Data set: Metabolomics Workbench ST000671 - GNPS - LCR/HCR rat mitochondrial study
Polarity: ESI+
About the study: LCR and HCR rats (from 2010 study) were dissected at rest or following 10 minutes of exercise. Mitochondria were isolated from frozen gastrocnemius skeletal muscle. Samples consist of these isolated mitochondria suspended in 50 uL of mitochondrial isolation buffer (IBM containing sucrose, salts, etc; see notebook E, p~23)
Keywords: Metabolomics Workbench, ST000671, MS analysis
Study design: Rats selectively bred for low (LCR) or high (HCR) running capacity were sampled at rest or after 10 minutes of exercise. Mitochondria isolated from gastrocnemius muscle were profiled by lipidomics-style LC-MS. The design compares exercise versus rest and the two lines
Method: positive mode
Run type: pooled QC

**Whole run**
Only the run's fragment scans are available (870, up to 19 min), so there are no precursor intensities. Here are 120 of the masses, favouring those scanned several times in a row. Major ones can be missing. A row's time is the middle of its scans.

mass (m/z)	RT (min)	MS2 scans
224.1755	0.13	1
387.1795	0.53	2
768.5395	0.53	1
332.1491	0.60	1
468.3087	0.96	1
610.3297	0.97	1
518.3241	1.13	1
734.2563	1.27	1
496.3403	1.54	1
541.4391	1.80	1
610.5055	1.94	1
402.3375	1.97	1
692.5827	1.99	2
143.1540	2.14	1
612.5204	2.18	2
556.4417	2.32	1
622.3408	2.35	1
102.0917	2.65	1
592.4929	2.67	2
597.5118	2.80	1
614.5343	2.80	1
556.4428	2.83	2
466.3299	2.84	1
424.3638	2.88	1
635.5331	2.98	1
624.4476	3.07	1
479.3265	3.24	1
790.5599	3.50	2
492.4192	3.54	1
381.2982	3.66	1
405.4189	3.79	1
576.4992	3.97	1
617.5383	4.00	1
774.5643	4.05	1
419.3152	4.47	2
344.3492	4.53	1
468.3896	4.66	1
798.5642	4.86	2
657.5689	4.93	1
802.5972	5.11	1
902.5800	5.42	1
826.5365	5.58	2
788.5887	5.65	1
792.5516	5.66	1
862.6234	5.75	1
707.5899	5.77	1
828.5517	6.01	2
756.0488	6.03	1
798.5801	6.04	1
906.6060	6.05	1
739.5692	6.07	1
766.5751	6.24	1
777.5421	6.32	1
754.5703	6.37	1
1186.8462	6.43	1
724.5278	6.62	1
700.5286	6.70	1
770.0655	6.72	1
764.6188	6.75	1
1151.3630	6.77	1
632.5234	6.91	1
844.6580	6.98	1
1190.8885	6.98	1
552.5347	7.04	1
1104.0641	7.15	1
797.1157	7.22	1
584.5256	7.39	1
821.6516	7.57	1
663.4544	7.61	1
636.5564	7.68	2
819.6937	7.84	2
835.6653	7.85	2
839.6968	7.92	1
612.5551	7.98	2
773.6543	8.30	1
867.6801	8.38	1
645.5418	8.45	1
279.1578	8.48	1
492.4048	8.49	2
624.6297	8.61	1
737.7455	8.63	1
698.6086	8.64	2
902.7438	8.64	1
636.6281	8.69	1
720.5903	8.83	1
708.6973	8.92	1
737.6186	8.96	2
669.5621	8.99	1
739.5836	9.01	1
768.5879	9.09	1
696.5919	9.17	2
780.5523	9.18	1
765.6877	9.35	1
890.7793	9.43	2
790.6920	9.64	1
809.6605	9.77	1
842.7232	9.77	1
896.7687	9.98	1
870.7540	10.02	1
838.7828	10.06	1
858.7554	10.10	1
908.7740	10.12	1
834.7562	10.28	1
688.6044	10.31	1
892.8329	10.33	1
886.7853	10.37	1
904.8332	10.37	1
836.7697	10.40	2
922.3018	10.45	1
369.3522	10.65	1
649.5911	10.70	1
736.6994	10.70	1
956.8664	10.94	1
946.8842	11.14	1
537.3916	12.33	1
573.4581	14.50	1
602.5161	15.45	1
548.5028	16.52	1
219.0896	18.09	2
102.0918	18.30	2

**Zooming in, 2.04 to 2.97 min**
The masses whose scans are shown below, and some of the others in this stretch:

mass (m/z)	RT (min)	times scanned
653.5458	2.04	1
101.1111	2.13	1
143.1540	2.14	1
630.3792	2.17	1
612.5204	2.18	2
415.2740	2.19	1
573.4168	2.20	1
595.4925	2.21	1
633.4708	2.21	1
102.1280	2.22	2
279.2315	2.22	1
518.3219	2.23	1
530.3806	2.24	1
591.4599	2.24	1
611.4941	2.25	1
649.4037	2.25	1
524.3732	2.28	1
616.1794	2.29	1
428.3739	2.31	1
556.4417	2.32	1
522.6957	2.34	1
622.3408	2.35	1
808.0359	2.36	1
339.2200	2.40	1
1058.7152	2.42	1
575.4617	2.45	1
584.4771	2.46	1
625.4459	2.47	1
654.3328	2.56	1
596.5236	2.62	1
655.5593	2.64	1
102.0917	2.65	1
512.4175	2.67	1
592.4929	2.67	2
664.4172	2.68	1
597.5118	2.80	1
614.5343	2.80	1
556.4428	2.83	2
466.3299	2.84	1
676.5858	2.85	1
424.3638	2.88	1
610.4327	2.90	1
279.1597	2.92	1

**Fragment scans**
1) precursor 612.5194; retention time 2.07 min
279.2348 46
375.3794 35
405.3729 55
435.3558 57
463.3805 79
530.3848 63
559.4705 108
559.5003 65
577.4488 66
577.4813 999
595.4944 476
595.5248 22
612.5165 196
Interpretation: Likely formula C36H66O6 ([M+NH4]+, ion C36H70NO6+).
Peak formulas, by exact mass:
- m/z 612.5165 C36H70NO6+ precursor
- m/z 595.4944 C36H67O6+ loss of NH3
- m/z 577.4813 C36H65O5+ loss of H2O + NH3
- m/z 559.4705 C36H63O4+ loss of 2 H2O + NH3
- m/z 405.3729 C27H49O2+

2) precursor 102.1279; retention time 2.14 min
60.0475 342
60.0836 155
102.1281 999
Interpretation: Ion formula probably C6H16N+.

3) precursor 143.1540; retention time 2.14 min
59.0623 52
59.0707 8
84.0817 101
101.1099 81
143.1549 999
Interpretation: Likely formula C8H18N2 ([M+H]+, ion C8H19N2+).

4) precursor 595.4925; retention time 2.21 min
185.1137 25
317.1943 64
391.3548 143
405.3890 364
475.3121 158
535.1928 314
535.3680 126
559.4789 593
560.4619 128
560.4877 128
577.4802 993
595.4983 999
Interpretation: Appears at about the same time as scan 1, and the two masses fit one molecule, C36H66O6, as [M+NH4]+ there and [M+H]+ here. That would make the ion C36H67O6+.

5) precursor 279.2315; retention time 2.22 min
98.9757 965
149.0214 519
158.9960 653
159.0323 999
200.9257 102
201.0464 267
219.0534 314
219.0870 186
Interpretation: Ion formula probably C18H31O2+. The call may need more than this one scan. Much of the strong signal is not assigned to this ion.

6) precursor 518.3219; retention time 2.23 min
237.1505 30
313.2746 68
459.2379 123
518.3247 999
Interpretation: Ion formula probably C24H50NNaO7P+.

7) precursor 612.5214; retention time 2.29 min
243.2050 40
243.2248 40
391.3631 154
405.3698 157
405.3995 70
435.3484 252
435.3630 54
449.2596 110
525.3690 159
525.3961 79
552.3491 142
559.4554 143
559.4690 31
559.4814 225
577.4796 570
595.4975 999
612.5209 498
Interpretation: Ion formula probably C36H70NO6+. This ion alone may not settle the call.

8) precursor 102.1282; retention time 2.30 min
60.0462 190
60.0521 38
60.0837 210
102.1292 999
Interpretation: Ion formula probably C6H16N+.

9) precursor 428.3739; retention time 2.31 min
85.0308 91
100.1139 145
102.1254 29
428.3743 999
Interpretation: Ion formula probably C25H50NO4+.

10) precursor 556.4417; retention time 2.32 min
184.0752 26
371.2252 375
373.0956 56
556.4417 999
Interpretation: Composition C28H62NO9+; not identified further. This scan alone may not settle the call.

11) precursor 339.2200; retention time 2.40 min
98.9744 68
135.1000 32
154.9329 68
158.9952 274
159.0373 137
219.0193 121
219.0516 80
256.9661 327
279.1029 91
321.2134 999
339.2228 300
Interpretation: Reads as metal adduct ion.

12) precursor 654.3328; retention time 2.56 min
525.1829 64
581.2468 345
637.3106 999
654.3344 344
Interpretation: [M+NH4]+ of C33H50O8P2; best candidate, uncertain: CC(C)(C)c1ccc(OP2(=O)OCC3(CO2)COP(=O)(Oc2ccc(C(C)(C)C)cc2C(C)(C)C)OC3)c(C(C)(C)C)c1.
Ranked candidates for C33H50O8P2 [M+NH4]+:
- CC(C)(C)c1ccc(OP2(=O)OCC3(CO2)COP(=O)(Oc2ccc(C(C)(C)C)cc2C(C)(C)C)OC3)c(C(C)(C)C)c1 (0.63)
- none of these (0.37)
Peak formulas, by exact mass:
- m/z 654.3344 C33H54NO8P2+ precursor
- m/z 637.3106 C33H51O8P2+ loss of NH3
- m/z 581.2468 C29H43O8P2+ loss of C4H11N
- m/z 525.1829 C25H35O8P2+

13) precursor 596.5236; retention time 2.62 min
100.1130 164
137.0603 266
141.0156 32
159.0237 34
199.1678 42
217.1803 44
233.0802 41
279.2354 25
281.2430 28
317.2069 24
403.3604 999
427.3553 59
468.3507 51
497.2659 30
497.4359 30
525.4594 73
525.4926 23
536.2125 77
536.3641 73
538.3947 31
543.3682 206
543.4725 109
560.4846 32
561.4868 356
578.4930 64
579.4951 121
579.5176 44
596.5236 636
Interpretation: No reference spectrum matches. Formula: undetermined. Neutral losses: H2O + NH3 to 561.4868. Small ions: 100.1130 C6H14N+.

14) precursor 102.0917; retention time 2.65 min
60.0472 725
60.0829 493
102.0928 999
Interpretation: Ion formula probably C5H12NO+.

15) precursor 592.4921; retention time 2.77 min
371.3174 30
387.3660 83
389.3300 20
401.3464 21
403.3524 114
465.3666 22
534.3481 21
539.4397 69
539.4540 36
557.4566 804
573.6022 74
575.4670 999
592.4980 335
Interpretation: Likely formula C36H62O5 ([M+NH4]+, ion C36H66NO5+).
Peak formulas, by exact mass:
- m/z 592.4980 C36H66NO5+ precursor
- m/z 575.4670 C36H63O5+ loss of NH3
- m/z 557.4566 C36H61O4+ loss of H2O + NH3

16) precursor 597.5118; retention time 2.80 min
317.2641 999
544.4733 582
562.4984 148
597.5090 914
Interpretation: Ion formula probably C36H69O6+. This ion alone may not settle the call.

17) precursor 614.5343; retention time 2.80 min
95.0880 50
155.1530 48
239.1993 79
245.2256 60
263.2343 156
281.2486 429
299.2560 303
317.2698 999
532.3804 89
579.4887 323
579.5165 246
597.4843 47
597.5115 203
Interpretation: Likely formula C36H68O6 ([M+NH4]+, ion C36H72NO6+).
Peak formulas, by exact mass:
- m/z 597.5115 C36H69O6+ loss of NH3
- m/z 317.2698 C18H37O4+
- m/z 281.2486 C18H33O2+
- m/z 245.2256 C18H29+

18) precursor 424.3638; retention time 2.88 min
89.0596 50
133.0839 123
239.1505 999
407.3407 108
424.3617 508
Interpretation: Tentatively Laureth-5, CCCCCCCCCCCCOCCOCCOCCOCCOCCO or a related isomer (C22H46O6, [M+NH4]+).
Peak formulas, by exact mass:
- m/z 424.3617 C22H50NO6+ precursor
- m/z 239.1505 C10H23O6+

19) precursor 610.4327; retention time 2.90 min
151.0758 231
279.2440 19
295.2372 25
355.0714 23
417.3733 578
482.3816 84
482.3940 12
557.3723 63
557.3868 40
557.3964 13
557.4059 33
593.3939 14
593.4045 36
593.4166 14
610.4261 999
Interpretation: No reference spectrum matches. Formula: undetermined.

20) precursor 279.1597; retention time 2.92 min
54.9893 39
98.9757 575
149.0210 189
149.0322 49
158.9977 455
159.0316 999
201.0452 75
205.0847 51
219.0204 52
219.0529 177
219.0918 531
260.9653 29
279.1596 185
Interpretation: Reads as calcium adduct ion (CaC10H27N2O4+).

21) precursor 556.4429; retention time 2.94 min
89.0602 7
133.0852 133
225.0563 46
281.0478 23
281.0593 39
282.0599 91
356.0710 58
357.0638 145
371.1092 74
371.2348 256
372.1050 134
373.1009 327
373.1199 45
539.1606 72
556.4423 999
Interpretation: Ion formula probably C28H62NO9+.

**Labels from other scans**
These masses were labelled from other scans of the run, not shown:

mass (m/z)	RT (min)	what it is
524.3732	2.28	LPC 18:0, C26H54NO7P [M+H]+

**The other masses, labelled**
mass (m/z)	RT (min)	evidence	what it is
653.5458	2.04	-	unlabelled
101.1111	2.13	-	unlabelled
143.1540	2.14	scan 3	probably C8H18N2 [M+H]+
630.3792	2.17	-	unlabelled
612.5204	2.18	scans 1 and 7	probably C36H66O6 [M+NH4]+
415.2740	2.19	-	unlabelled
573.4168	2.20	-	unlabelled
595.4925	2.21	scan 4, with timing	probably [M+H]+ of the molecule that gives 612.5204 (C36H66O6)
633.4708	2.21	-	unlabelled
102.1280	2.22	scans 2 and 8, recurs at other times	tentatively C6H16N+ (perhaps background, or a peak's tail)
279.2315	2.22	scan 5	tentatively C18H31O2+ (the spectrum may be mixed)
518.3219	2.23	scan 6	tentatively C24H50NNaO7P+
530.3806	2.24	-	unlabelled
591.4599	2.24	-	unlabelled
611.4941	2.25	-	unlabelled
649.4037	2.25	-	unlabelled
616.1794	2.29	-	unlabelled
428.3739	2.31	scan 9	tentatively C25H50NO4+
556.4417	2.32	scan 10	probably C28H62NO9+
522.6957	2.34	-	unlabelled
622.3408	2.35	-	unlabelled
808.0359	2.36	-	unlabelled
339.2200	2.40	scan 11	probably a metal adduct ion
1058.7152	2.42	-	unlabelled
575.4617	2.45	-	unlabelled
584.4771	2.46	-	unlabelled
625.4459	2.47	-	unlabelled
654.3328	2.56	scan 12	tentatively CC(C)(C)c1ccc(OP2(=O)OCC3(CO2)COP(=O)(Oc2ccc(C(C)(C)C)cc2C(C)(C)C)OC3)c(C(C)(C)C)c1, C33H50O8P2 [M+NH4]+, usually a lab contaminant
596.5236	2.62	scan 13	unlabelled
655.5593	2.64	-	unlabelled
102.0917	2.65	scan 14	tentatively C5H12NO+
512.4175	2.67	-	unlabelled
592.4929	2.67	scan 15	probably C36H62O5 [M+NH4]+
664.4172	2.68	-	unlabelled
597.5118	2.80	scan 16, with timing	probably [M+H]+ of the molecule that gives 614.5343 (C36H68O6)
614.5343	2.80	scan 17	probably C36H68O6 [M+NH4]+
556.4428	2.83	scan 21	tentatively C28H62NO9+
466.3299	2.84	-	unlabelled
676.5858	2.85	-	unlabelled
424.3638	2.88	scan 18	tentatively Laureth-5 or an isomer, C22H46O6 [M+NH4]+, usually a lab contaminant
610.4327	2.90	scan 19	unlabelled
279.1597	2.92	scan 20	probably a calcium adduct ion

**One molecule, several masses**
- At 2.18 min, 2 masses probably come from one molecule, C36H66O6: 612.5204 [M+NH4]+ and 595.4925 [M+H]+.
- At 2.80 min, 2 masses probably come from one molecule, C36H68O6: 614.5343 [M+NH4]+ and 597.5118 [M+H]+.